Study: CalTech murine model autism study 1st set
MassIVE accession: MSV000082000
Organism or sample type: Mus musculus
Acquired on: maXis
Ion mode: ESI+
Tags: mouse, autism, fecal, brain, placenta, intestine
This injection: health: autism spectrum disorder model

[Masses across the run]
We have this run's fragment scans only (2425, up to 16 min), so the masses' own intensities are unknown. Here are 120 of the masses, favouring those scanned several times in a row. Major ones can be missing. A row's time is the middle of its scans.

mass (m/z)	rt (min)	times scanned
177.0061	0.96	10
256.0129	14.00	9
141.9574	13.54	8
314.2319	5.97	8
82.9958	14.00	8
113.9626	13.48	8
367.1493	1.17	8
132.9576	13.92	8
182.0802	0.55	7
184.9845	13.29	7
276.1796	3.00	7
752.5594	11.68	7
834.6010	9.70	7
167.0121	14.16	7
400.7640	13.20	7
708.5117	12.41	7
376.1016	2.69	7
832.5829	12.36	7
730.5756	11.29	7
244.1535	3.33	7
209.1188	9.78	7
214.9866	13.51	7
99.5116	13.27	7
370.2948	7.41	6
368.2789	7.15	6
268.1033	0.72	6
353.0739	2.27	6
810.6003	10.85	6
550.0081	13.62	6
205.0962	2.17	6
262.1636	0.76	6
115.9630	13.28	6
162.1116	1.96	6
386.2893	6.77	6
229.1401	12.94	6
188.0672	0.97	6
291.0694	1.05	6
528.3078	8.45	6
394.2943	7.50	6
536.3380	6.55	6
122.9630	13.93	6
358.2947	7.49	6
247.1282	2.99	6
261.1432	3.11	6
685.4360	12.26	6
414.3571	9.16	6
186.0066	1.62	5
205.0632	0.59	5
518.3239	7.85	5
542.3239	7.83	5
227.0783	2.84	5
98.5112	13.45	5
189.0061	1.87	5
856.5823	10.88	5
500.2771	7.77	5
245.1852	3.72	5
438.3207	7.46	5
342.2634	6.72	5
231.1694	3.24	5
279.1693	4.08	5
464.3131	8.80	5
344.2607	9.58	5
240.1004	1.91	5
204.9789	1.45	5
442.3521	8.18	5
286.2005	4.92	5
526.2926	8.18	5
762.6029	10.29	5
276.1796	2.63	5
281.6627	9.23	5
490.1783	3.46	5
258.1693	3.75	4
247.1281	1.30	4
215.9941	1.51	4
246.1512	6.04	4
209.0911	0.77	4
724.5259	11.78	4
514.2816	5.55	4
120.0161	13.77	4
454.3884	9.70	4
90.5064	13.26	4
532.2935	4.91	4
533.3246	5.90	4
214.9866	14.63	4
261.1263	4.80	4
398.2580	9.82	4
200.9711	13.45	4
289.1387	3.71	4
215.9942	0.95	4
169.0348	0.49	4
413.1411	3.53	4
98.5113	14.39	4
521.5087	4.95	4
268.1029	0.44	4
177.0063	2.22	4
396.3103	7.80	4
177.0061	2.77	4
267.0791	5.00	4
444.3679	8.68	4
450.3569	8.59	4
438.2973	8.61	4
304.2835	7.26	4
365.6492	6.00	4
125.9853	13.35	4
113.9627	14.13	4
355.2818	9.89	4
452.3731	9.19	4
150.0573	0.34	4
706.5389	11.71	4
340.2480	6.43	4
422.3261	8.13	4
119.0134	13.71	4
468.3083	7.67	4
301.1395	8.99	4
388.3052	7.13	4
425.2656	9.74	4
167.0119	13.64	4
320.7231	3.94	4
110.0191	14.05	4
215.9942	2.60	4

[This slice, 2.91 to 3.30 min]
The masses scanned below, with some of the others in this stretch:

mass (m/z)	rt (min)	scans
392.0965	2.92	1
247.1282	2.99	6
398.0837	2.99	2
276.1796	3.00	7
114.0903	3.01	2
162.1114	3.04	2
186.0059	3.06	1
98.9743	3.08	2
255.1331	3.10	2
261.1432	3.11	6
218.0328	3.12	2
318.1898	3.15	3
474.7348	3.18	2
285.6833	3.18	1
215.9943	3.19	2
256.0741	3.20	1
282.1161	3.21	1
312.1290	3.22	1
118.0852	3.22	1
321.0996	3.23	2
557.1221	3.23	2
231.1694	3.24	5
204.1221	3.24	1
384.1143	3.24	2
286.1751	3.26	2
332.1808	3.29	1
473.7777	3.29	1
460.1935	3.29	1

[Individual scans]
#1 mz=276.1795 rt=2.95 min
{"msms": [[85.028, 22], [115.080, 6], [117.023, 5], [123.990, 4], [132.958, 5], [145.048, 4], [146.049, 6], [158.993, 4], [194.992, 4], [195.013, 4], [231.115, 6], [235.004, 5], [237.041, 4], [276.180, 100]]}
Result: Best ion formula, uncertain: C13H26NO5+. A better scan would help confirm this.

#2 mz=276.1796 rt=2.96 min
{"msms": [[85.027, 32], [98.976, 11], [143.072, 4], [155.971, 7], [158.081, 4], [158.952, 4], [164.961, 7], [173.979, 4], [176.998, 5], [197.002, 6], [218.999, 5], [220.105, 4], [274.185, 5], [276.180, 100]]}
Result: Best ion formula, uncertain: C13H26NO5+. A better scan would help confirm this.

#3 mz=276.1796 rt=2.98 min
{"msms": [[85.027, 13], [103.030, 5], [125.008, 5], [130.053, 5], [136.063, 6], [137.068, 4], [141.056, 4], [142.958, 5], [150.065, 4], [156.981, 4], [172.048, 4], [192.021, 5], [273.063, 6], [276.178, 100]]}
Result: Best ion formula, uncertain: C13H26NO5+. A better scan would help confirm this.

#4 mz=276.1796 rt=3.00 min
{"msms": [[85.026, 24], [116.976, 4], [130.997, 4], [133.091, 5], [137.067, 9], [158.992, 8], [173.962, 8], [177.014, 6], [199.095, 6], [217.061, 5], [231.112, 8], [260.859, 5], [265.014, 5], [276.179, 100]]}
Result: Ion formula C13H26NO5+; adduct and structure open. A better scan would help confirm this.

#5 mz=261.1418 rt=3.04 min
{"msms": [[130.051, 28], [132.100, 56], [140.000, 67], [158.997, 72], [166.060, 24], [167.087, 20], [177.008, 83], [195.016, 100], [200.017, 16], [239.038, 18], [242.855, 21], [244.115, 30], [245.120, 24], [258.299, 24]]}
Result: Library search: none. Formula: undetermined. Losses from the precursor: NH3 to 244.115, C5H7NO3 to 132.100.

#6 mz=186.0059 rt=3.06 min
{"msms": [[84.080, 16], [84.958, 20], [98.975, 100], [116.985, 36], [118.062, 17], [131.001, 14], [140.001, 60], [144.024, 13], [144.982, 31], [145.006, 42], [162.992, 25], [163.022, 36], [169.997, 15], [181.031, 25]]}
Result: Reads as calcium adduct ion (CaC6H7N2ONa+). A better scan would help confirm this. Estimated probability 0.87.

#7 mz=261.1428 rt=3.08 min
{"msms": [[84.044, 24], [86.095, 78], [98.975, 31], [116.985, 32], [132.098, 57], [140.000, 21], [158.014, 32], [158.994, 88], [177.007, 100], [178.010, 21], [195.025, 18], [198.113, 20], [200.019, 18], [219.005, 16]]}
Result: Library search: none. Formula: undetermined. Losses from the precursor: C5H7NO3 to 132.098. By mass alone: 86.095 C5H12N+.

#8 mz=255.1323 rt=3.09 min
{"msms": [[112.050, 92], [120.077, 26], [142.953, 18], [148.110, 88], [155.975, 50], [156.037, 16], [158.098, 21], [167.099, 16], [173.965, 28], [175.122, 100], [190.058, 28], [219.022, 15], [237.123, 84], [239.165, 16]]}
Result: [M+H]+ of C12H18N2O4; probably pyrraline, NC(CCCCn1c(C=O)ccc1CO)C(=O)O or a near isomer.

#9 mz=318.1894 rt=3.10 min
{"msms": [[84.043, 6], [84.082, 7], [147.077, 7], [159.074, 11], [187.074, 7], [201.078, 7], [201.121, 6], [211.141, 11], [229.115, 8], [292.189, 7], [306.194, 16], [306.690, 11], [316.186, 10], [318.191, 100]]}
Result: Best ion formula, uncertain: C15H28NO6+. This spectrum alone may not be enough to confirm it.

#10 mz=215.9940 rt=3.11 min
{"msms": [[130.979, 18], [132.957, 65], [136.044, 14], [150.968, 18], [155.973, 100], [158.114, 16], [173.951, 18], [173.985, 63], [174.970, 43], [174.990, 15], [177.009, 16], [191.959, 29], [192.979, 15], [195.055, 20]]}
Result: Reads as inorganic or metal-containing ion. A better scan would help confirm this. Estimated probability 0.78.

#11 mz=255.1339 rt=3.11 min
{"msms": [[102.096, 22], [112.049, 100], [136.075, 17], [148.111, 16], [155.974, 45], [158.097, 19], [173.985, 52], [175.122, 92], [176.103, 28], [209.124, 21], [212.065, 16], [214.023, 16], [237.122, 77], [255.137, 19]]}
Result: Best ion formula, uncertain: C12H19N2O4+.

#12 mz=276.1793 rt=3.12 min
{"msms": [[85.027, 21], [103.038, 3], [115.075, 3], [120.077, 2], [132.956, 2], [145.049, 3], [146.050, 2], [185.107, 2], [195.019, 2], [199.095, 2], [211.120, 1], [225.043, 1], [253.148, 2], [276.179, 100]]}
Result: Best ion formula, uncertain: C13H26NO5+. A better scan would help confirm this. Estimated probability 0.90.
Assigned peaks:
  276.179: C13H26NO5+ precursor
  199.095: C10H15O4+
  145.049: C6H9O4+
  115.075: C6H11O2+
  103.038: C4H7O3+
  85.027: C4H5O2+

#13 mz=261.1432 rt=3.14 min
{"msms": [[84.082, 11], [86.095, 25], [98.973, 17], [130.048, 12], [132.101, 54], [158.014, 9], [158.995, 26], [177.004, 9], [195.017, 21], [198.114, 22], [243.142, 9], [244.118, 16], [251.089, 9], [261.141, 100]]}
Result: [M+H]+ of C11H20N2O5; a weak lead is gamma-Glutamylleucine, CC(C)CC(NC(=O)CCC(N)C(=O)O)C(=O)O or something close to it.

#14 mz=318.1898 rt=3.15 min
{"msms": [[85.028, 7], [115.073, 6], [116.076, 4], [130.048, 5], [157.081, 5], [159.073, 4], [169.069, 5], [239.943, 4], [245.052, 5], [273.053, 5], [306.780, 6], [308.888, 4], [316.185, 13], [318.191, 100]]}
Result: Best ion formula, uncertain: C15H28NO6+. This spectrum alone may not be enough to confirm it.

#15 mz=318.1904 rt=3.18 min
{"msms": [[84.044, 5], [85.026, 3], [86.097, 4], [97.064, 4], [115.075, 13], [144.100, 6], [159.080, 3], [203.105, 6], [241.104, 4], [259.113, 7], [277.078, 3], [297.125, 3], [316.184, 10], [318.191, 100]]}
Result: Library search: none. Formula: undetermined. By mass alone: 86.097 C5H12N+.

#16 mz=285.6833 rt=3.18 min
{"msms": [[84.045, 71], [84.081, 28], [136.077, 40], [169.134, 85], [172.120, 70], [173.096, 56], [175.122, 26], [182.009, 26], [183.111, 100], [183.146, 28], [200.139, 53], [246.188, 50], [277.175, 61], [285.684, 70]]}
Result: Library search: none. Formula: undetermined. By mass alone: 84.081 C5H10N+, 84.045 C4H6NO+.

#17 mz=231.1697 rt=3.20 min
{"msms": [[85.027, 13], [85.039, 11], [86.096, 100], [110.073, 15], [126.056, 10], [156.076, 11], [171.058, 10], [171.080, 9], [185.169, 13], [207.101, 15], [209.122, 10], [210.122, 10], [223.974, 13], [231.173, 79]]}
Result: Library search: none. Formula candidates: C11H23N2O3+, score 0.17. By mass alone: 86.096 C5H12N+, 85.039 C3H5N2O+.

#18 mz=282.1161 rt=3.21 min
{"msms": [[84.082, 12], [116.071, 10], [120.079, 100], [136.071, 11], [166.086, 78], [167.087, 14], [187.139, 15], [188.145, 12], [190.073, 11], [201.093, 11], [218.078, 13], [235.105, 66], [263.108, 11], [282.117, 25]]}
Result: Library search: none. Formula candidates: C10H20NO8+, score 0.11. By mass alone: 116.071 C5H10NO2+, 84.082 C5H10N+.

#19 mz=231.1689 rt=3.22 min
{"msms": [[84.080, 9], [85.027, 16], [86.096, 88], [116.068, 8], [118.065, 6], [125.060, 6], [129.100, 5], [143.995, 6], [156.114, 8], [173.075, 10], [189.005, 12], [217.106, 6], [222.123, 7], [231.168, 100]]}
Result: Best ion formula, uncertain: C11H23N2O3+. Estimated probability 0.64. Likely class: Carboxylic acids and derivatives.
Assigned peaks:
  231.168: C11H23N2O3+ precursor
  129.100: C6H13N2O+
  125.060: C7H9O2+
  118.065: C8H8N+
  86.096: C5H12N+
  85.027: C4H5O2+
  84.080: C5H10N+

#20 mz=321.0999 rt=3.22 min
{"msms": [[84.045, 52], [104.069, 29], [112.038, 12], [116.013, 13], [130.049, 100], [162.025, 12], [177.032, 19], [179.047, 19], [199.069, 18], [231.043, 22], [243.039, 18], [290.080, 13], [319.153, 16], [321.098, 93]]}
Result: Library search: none. Formula: undetermined. By mass alone: 104.069 C4H10NO2+, 84.045 C4H6NO+.

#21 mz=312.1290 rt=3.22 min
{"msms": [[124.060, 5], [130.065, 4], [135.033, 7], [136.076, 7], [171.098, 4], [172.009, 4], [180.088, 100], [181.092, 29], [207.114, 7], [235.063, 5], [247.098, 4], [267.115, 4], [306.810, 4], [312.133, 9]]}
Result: Likely formula C12H17N5O5 ([M+H]+, ion C12H18N5O5+). Estimated probability 0.90. Likely class: Purine nucleosides.
Ranked candidates for C12H17N5O5 [M+H]+:
  0.26 N2,N2-Dimethylguanosine, CN(C)c1nc2c(ncn2C2OC(CO)C(O)C2O)c(=O)[nH]1
  0.74 none of these
Assigned peaks:
  180.088: C7H10N5O+
  130.065: C9H8N+

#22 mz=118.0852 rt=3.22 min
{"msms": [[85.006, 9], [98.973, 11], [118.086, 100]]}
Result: Best ion formula, uncertain: C5H12NO2+. A better scan would help confirm this.

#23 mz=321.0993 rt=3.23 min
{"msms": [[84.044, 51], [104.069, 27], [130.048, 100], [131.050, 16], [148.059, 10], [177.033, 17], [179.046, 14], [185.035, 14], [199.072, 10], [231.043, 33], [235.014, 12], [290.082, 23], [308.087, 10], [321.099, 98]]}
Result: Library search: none. Formula: undetermined. By mass alone: 104.069 C4H10NO2+, 84.044 C4H6NO+.

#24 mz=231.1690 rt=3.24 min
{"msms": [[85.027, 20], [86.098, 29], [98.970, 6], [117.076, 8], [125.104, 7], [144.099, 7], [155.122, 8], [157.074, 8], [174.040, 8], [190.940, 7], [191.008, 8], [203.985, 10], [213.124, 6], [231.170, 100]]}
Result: Ion formula C11H23N2O3+; adduct and structure open. A better scan would help confirm this.

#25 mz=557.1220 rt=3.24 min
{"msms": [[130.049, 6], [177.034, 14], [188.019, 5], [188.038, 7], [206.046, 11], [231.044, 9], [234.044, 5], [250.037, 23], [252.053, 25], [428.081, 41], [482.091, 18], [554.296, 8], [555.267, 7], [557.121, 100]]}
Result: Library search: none. Formula: undetermined. Losses from the precursor: C2H5NO2 to 482.091, C5H7NO3 to 428.081.

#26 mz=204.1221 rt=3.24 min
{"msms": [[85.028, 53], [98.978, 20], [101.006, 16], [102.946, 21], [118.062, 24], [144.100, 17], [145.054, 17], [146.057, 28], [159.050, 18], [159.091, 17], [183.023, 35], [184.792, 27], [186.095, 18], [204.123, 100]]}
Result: Best ion formula, uncertain: C9H18NO4+.

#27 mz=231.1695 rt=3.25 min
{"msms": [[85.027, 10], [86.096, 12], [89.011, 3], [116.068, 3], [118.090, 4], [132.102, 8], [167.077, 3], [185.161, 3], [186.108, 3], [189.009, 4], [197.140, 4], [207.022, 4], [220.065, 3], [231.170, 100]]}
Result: Best ion formula, uncertain: C11H23N2O3+.

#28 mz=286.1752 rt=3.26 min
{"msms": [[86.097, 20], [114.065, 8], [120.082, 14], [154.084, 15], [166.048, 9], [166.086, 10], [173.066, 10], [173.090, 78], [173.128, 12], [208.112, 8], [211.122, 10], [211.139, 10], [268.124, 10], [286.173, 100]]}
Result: Best ion formula, uncertain: C13H24N3O4+. Estimated probability 0.60.
Ranked candidates for C13H23N3O4 [M+H]+:
  0.38 Ile-Pro-Gly, CCC(C)C(N)C(=O)N1CCCC1C(=O)NCC(=O)O
  0.08 Leu-Pro-Gly, CC(C)CC(N)C(=O)N1CCCC1C(=O)NCC(=O)O
  0.54 none of these
Assigned peaks:
  286.173: C13H24N3O4+ precursor
  173.128: C8H17N2O2+
  173.090: C7H13N2O3+
  166.086: C9H12NO2+
  154.084: C8H12NO2+
  114.065: C4H8N3O+
  86.097: C5H12N+

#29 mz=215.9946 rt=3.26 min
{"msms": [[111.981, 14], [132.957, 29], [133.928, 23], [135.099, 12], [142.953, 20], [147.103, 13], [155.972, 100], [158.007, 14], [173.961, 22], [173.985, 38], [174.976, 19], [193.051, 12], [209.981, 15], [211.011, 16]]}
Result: Reads as inorganic or metal-containing ion. A better scan would help confirm this. Estimated probability 0.78.

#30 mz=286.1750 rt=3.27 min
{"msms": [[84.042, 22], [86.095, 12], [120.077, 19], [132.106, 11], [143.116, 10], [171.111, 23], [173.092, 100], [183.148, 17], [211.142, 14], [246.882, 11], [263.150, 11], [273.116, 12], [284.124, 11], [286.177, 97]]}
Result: Likely formula C13H23N3O4 ([M+H]+, ion C13H24N3O4+). Estimated probability 0.82.
Ranked candidates for C13H23N3O4 [M+H]+:
  0.38 Ile-Pro-Gly, CCC(C)C(N)C(=O)N1CCCC1C(=O)NCC(=O)O
  0.18 Leu-Pro-Gly, CC(C)CC(N)C(=O)N1CCCC1C(=O)NCC(=O)O
  0.07 Ile-Gly-Pro, CCC(C)C(N)C(=O)NCC(=O)N1CCCC1C(=O)O
  0.05 CC(C)CC(N)C(=O)NCC(=O)N1CCCC1C(=O)O
  0.32 none of these
Assigned peaks:
  286.177: C13H24N3O4+ precursor
  211.142: C11H19N2O2+
  183.148: C10H19N2O+
  173.092: C7H13N2O3+
  171.111: C8H15N2O2+
  143.116: C7H15N2O+
  120.077: C3H10N3O2+
  86.095: C5H12N+
  84.042: C4H6NO+

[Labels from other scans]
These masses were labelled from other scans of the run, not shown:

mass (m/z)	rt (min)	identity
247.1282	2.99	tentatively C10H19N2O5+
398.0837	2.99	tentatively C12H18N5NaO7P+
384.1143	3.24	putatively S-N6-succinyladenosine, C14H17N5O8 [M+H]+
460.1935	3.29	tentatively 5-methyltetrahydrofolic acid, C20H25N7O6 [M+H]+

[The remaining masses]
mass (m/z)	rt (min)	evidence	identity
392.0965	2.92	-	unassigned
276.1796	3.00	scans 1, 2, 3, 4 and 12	tentatively C13H26NO5+
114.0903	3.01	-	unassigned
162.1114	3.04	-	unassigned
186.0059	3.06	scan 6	probably a calcium adduct ion
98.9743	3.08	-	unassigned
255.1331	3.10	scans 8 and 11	likely pyrraline or an isomer, C12H18N2O4 [M+H]+
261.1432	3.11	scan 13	tentatively gamma-Glutamylleucine or an isomer, C11H20N2O5 [M+H]+
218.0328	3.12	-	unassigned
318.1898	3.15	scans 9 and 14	tentatively C15H28NO6+
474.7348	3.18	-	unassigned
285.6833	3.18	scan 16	unassigned
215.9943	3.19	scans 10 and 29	probably an inorganic or metal-containing ion
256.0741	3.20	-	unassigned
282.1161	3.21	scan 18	unassigned
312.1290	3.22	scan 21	probably C12H17N5O5 [M+H]+
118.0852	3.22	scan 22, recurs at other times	tentatively C5H12NO2+ (perhaps background, or a peak's tail)
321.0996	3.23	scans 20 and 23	unassigned
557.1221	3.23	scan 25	unassigned
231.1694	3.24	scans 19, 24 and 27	tentatively C11H23N2O3+
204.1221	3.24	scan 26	tentatively C9H18NO4+
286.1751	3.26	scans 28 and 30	probably C13H23N3O4 [M+H]+
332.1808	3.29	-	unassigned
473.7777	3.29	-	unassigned